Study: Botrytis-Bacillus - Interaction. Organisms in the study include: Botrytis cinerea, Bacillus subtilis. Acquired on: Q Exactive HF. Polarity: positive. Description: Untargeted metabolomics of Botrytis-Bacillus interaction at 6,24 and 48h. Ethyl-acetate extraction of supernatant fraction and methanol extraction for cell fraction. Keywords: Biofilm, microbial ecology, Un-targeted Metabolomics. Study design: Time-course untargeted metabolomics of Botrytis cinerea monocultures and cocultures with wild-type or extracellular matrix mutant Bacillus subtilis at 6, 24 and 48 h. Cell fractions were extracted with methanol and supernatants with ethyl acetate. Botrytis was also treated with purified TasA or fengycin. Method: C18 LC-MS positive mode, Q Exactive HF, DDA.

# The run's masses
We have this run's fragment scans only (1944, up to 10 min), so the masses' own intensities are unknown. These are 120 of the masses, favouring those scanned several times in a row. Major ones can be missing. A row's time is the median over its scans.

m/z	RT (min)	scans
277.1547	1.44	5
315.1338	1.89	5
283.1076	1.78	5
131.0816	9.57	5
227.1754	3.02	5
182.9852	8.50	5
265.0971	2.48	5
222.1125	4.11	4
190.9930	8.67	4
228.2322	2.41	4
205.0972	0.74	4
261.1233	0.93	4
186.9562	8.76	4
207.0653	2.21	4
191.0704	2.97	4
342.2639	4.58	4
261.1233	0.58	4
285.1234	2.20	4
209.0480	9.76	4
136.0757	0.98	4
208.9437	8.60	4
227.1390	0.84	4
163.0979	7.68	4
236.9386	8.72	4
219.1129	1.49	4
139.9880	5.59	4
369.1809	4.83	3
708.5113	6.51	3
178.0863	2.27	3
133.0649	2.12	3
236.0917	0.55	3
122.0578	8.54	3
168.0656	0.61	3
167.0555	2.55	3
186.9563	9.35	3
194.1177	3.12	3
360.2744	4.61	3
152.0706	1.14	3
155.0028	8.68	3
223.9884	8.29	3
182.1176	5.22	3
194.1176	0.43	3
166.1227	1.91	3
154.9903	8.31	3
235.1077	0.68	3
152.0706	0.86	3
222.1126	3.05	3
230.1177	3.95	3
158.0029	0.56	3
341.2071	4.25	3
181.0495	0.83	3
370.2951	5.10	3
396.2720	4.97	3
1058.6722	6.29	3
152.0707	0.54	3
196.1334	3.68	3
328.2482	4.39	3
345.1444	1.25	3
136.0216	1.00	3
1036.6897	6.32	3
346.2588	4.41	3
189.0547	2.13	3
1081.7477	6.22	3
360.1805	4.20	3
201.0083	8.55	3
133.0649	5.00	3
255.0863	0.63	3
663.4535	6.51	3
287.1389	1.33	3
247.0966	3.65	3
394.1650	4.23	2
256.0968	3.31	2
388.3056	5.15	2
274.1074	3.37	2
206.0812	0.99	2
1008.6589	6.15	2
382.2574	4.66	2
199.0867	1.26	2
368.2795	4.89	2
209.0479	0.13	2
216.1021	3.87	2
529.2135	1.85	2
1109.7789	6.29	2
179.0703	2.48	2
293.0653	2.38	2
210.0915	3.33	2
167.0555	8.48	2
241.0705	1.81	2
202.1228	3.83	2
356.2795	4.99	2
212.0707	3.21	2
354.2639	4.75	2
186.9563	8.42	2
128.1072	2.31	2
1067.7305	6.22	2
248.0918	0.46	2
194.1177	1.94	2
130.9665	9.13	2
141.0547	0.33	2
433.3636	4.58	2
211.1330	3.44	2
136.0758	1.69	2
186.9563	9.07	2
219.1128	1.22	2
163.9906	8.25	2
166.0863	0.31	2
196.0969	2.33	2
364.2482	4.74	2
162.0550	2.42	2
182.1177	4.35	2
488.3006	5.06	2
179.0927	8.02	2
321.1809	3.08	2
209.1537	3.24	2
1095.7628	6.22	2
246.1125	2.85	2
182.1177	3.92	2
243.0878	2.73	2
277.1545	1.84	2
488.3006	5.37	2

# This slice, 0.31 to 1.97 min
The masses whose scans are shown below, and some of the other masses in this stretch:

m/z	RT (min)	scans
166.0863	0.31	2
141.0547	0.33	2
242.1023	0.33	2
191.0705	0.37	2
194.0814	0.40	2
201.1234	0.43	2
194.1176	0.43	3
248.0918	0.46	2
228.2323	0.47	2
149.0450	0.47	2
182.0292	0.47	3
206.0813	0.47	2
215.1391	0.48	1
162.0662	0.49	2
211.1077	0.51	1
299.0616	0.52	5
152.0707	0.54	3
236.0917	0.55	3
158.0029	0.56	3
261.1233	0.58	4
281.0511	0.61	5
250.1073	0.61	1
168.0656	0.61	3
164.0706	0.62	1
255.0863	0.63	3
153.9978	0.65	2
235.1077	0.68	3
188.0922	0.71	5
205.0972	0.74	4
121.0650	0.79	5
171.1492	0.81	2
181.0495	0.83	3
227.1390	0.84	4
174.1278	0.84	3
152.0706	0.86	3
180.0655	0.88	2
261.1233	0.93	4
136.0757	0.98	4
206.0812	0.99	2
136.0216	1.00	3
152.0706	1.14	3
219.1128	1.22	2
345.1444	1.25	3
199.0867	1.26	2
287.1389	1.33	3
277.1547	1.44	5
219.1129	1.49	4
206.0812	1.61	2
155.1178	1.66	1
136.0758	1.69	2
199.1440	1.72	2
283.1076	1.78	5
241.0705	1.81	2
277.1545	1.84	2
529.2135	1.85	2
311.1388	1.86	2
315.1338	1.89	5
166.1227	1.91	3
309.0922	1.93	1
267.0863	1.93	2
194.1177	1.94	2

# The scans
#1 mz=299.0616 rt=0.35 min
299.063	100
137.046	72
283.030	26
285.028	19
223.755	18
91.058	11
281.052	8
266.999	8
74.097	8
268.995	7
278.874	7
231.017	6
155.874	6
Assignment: Mass differences fit H2O to 281.052. By mass alone: 137.046 C5H5N4O+, 74.097 C4H12N+. No formula scored well. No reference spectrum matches.

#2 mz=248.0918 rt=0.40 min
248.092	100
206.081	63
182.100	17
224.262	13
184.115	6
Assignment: Tentative composition C13H14NO4+. (p = 0.64).
Peak formulas, by exact mass:
  m/z 206.081 C11H12NO3+
  m/z 248.092 C13H14NO4+ (precursor)

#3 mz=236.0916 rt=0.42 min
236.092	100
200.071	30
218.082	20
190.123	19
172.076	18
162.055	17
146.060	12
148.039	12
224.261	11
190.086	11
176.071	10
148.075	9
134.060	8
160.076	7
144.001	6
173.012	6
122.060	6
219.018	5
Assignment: Composition C12H14NO4+; not identified further. (p = 0.95).
Peak formulas, by exact mass:
  m/z 122.060 C7H8NO+
  m/z 134.060 C8H8NO+
  m/z 146.060 C9H8NO+
  m/z 148.039 C8H6NO2+
  m/z 148.075 C9H10NO+
  m/z 160.076 C10H10NO+
  m/z 162.055 C9H8NO2+
  m/z 172.076 C11H10NO+
  m/z 176.071 C10H10NO2+
  m/z 200.071 C12H10NO2+
  m/z 218.082 C12H12NO3+
  m/z 236.092 C12H14NO4+ (precursor)

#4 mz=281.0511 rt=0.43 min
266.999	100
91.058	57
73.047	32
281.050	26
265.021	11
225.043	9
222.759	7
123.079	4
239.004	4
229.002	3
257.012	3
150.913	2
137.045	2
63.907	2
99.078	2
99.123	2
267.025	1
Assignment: Likely siloxane background ion. (p = 0.95)

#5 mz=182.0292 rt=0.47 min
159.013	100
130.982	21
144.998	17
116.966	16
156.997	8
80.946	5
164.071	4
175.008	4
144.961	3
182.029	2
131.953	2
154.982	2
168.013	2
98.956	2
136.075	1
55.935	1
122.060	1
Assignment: Likely inorganic or metal-containing ion. A better scan would help confirm this. (p = 0.78)

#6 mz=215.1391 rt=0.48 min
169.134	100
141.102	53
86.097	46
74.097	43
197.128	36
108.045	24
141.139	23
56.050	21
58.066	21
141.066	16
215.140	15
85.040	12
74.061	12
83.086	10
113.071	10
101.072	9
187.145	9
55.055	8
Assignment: Ion C10H19N2O3+, likely [M+H]+ of C10H18N2O3; structure open. (p = 0.96).
Ranked candidates for C10H18N2O3 [M+H]+:
  CC(C)CC1NC(=O)C(C(C)O)NC1=O: 20%
  3-butan-2-yl-6-(1-hydroxyethyl)piperazine-2,5-dione, CCC(C)C1NC(=O)C(C(C)O)NC1=O (in silico): 8%
  not listed: 72%
Peak formulas, by exact mass:
  m/z 55.055 C4H7+
  m/z 56.050 C3H6N+
  m/z 58.066 C3H8N+
  m/z 74.061 C3H8NO+
  m/z 74.097 C4H12N+
  m/z 83.086 C6H11+
  m/z 85.040 C3H5N2O+
  m/z 86.097 C5H12N+
  m/z 101.072 C4H9N2O+
  m/z 108.045 C6H6NO+
  m/z 113.071 C5H9N2O+
  m/z 141.066 C6H9N2O2+
  m/z 141.102 C7H13N2O+
  m/z 141.139 C8H17N2+
  m/z 169.134 C9H17N2O+
  m/z 187.145 C9H19N2O2+
  m/z 197.128 C10H17N2O2+
  m/z 215.140 C10H19N2O3+ (precursor)

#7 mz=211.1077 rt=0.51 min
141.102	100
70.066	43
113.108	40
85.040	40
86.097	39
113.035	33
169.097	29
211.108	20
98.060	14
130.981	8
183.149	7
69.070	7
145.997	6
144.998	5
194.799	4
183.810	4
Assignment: Composition C10H15N2O3+; not identified further. (p = 0.99). Class: Carboxylic acids and derivatives.
Peak formulas, by exact mass:
  m/z 69.070 C5H9+
  m/z 70.066 C4H8N+
  m/z 85.040 C3H5N2O+
  m/z 86.097 C5H12N+
  m/z 98.060 C5H8NO+
  m/z 113.035 C4H5N2O2+
  m/z 113.108 C6H13N2+
  m/z 141.102 C7H13N2O+
  m/z 169.097 C8H13N2O2+
  m/z 211.108 C10H15N2O3+ (precursor)

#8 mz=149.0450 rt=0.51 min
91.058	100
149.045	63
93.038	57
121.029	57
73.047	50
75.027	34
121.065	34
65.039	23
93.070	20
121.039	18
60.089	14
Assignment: No formula scored well. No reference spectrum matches.

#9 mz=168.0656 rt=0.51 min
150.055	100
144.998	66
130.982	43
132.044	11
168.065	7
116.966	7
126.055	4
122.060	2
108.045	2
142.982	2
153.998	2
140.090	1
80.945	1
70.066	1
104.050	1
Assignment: Ion C8H10NO3+, likely [M+H]+ of C8H9NO3; structure open. (p = 0.89).
Peak formulas, by exact mass:
  m/z 132.044 C8H6NO+
  m/z 150.055 C8H8NO2+
  m/z 168.065 C8H10NO3+ (precursor)

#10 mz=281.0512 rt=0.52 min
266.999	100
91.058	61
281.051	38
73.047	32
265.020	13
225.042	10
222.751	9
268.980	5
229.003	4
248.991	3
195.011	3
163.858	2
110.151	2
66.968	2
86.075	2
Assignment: Likely siloxane background ion. (p = 0.95)

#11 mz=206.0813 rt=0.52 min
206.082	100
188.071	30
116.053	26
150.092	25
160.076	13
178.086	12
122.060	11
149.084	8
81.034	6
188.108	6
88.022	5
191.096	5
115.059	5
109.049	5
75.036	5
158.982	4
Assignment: Composition C11H12NO3+; not identified further. (p = 0.99).
Ranked candidates for C11H11NO3 [M+H]+:
  C#CCCC(=O)Nc1c(O)cccc1O (in silico): 16%
  not listed: 84%
Peak formulas, by exact mass:
  m/z 81.034 C5H5O+
  m/z 122.060 C7H8NO+
  m/z 149.084 C9H11NO+•
  m/z 150.092 C9H12NO+
  m/z 160.076 C10H10NO+
  m/z 178.086 C10H12NO2+
  m/z 188.071 C11H10NO2+
  m/z 206.082 C11H12NO3+ (precursor)

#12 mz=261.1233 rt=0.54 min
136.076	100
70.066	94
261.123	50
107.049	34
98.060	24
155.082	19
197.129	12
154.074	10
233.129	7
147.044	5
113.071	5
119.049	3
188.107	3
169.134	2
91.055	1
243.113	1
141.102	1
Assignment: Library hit: cyclo(tyrosyl-prolyl); C14H16N2O3; [M+H]+; O=C1C(Cc2ccc(O)cc2)N=C(O)C2CCCN12. A positional isomer or stereoisomer could give the same spectrum.
Peak formulas, by exact mass:
  m/z 70.066 C4H8N+ pyrrolinium (proline/pyrrolidine immonium)
  m/z 98.060 C5H8NO+
  m/z 107.049 C7H7O+ hydroxybenzyl
  m/z 113.071 C5H9N2O+
  m/z 119.049 C8H7O+
  m/z 136.076 C8H10NO+ tyrosine immonium
  m/z 147.044 C9H7O2+
  m/z 155.082 C7H11N2O2+ from *C1N=C(O)C2CCCN2C1=O
  m/z 188.107 C12H14NO+
  m/z 233.129 C13H17N2O2+
  m/z 261.123 C14H17N2O3+ (precursor)

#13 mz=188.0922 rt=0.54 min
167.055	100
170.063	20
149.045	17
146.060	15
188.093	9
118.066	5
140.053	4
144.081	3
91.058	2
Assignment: Likely siloxane background ion. (p = 0.95)

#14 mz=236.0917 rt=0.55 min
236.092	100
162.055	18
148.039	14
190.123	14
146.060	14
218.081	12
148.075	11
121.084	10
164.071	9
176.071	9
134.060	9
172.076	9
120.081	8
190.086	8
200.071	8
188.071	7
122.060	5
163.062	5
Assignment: Composition C12H14NO4+; not identified further. (p = 0.99).
Peak formulas, by exact mass:
  m/z 120.081 C8H10N+
  m/z 122.060 C7H8NO+
  m/z 134.060 C8H8NO+
  m/z 146.060 C9H8NO+
  m/z 148.039 C8H6NO2+
  m/z 148.075 C9H10NO+
  m/z 162.055 C9H8NO2+
  m/z 163.062 C9H9NO2+•
  m/z 164.071 C9H10NO2+
  m/z 172.076 C11H10NO+
  m/z 176.071 C10H10NO2+
  m/z 188.071 C11H10NO2+
  m/z 190.086 C11H12NO2+
  m/z 200.071 C12H10NO2+
  m/z 218.081 C12H12NO3+
  m/z 236.092 C12H14NO4+ (precursor)

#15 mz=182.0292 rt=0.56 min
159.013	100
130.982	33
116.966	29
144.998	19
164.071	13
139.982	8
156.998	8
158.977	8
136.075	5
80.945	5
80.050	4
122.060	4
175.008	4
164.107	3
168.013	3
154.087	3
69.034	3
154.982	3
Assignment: Likely inorganic or metal-containing ion. A better scan would help confirm this. (p = 0.78)

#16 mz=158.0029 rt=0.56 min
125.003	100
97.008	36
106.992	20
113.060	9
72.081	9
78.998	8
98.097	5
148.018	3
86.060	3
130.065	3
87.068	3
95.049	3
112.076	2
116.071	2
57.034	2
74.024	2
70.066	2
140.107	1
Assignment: No formula scored well. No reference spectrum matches.

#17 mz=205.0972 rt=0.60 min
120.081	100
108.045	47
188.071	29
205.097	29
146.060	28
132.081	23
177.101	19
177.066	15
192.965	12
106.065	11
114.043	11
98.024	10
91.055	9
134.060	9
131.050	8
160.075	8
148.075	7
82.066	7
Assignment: Ion C11H13N2O2+, likely [M+H]+ of C11H12N2O2; structure open. (p = 0.94). Class: Carboxylic acids and derivatives.
Ranked candidates for C11H12N2O2 [M+H]+:
  O=C1CNC(=O)C(Cc2ccccc2)N1: 42%
  not listed: 58%
Peak formulas, by exact mass:
  m/z 82.066 C5H8N+
  m/z 91.055 C7H7+
  m/z 98.024 C4H4NO2+
  m/z 106.065 C7H8N+
  m/z 108.045 C6H6NO+
  m/z 120.081 C8H10N+
  m/z 131.050 C9H7O+
  m/z 132.081 C9H10N+
  m/z 134.060 C8H8NO+
  m/z 146.060 C9H8NO+
  m/z 148.075 C9H10NO+
  m/z 177.066 C9H9N2O2+
  m/z 188.071 C11H10NO2+
  m/z 205.097 C11H13N2O2+ (precursor)

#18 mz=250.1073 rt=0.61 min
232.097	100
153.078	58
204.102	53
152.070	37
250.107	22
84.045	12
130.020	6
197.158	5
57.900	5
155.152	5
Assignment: Ion C13H16NO4+, likely [M+H]+ of C13H15NO4; structure open. (p = 0.76).
Peak formulas, by exact mass:
  m/z 84.045 C4H6NO+
  m/z 152.070 C8H10NO2+
  m/z 153.078 C8H11NO2+•
  m/z 204.102 C12H14NO2+
  m/z 232.097 C13H14NO3+
  m/z 250.107 C13H16NO4+ (precursor)

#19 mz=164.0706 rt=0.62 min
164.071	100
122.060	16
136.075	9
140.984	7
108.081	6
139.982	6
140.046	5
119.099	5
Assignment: Composition C9H10NO2+; not identified further. (p = 0.99).
Peak formulas, by exact mass:
  m/z 108.081 C7H10N+
  m/z 122.060 C7H8NO+
  m/z 136.075 C8H10NO+
  m/z 164.071 C9H10NO2+ (precursor)

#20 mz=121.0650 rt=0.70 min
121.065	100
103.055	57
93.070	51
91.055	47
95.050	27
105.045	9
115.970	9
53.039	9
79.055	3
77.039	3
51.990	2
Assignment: Composition C8H9O+; not identified further. (p = 1.00).
Peak formulas, by exact mass:
  m/z 53.039 C4H5+
  m/z 77.039 C6H5+
  m/z 79.055 C6H7+
  m/z 91.055 C7H7+
  m/z 93.070 C7H9+
  m/z 95.050 C6H7O+
  m/z 103.055 C8H7+
  m/z 121.065 C8H9O+ (precursor)

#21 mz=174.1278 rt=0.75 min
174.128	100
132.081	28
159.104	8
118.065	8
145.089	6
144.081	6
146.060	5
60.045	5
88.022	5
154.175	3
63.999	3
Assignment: Ion C12H16N+, likely [M+H]+ of C12H15N; structure open. (p = 1.00).
Peak formulas, by exact mass:
  m/z 118.065 C8H8N+
  m/z 132.081 C9H10N+
  m/z 144.081 C10H10N+
  m/z 145.089 C10H11N+•
  m/z 159.104 C11H13N+•
  m/z 174.128 C12H16N+ (precursor)

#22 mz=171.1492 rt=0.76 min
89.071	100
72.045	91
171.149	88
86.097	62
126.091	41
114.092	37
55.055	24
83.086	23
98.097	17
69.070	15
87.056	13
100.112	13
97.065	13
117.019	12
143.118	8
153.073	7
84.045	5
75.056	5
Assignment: Ion C9H19N2O+, likely [M+H]+ of C9H18N2O; structure open. (p = 0.91).
Ranked candidates for C9H18N2O [M+H]+:
  3-Cyclohexyl-1,1-dimethylurea, CN(C)C(=O)NC1CCCCC1: 36%
  not listed: 64%
Peak formulas, by exact mass:
  m/z 55.055 C4H7+
  m/z 69.070 C5H9+
  m/z 72.045 C3H6NO+
  m/z 75.056 C2H7N2O+
  m/z 83.086 C6H11+
  m/z 84.045 C4H6NO+
  m/z 86.097 C5H12N+
  m/z 87.056 C3H7N2O+
  m/z 89.071 C3H9N2O+
  m/z 97.065 C6H9O+
  m/z 98.097 C6H12N+
  m/z 100.112 C6H14N+
  m/z 114.092 C6H12NO+
  m/z 126.091 C7H12NO+
  m/z 143.118 C7H15N2O+
  m/z 171.149 C9H19N2O+ (precursor)

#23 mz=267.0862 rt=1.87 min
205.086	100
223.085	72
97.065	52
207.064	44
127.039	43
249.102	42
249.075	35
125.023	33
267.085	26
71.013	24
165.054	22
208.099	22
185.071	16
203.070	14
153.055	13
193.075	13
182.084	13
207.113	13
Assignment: Tentative composition C13H15O6+.

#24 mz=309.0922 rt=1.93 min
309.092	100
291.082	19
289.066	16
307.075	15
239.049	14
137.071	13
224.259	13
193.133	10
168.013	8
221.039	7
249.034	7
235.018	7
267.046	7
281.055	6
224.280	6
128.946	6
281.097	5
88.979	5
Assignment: Mass differences fit H2O to 291.082, CO to 281.097, C3H6 to 267.046. No formula scored well. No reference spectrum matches.

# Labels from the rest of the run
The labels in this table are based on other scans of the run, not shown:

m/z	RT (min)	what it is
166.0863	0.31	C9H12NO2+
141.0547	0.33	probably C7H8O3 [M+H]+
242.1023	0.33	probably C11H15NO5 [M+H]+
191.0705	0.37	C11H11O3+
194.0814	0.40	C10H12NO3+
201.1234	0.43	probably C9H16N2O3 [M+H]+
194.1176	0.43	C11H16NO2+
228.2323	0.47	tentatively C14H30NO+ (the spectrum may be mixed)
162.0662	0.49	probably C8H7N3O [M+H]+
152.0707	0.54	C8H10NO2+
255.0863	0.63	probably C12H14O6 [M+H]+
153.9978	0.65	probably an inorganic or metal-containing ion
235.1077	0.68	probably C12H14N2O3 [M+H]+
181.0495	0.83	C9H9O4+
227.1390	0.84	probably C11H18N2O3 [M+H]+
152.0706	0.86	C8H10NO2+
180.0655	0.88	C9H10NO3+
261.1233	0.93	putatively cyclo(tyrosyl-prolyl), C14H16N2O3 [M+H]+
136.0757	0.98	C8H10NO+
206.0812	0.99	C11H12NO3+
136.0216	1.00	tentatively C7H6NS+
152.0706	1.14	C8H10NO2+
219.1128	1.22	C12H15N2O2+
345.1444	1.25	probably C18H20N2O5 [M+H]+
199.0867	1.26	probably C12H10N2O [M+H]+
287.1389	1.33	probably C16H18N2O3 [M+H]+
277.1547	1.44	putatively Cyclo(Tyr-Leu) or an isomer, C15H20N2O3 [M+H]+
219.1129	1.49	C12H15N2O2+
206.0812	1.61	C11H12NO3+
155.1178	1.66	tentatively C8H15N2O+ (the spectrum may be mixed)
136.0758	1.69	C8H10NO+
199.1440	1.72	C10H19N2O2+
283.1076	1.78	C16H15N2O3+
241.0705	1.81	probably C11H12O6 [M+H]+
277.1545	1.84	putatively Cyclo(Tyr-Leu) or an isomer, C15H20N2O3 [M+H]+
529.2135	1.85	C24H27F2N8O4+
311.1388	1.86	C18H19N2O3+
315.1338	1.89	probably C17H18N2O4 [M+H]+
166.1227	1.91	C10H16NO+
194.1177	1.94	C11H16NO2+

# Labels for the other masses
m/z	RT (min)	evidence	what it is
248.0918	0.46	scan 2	tentatively C13H14NO4+
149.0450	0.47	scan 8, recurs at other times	unlabelled (perhaps background, or a peak's tail)
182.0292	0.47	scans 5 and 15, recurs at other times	probably an inorganic or metal-containing ion (perhaps background, or a peak's tail)
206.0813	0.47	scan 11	C11H12NO3+
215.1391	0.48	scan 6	probably C10H18N2O3 [M+H]+
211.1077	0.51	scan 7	C10H15N2O3+
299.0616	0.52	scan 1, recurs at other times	unlabelled (perhaps background, or a peak's tail)
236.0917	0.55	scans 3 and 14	C12H14NO4+
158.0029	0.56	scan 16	unlabelled
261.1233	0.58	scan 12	putatively cyclo(tyrosyl-prolyl), C14H16N2O3 [M+H]+
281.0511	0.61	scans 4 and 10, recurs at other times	probably a siloxane background ion (perhaps background, or a peak's tail)
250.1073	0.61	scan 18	probably C13H15NO4 [M+H]+
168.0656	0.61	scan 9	probably C8H9NO3 [M+H]+
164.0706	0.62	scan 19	C9H10NO2+
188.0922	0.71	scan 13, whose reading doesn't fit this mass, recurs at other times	unlabelled (perhaps background, or a peak's tail)
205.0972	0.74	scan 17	probably C11H12N2O2 [M+H]+
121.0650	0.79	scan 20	C8H9O+
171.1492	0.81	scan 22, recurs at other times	probably C9H18N2O [M+H]+ (perhaps background, or a peak's tail)
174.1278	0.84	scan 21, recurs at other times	probably C12H15N [M+H]+ (perhaps background, or a peak's tail)
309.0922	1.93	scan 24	unlabelled
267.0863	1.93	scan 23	tentatively C13H15O6+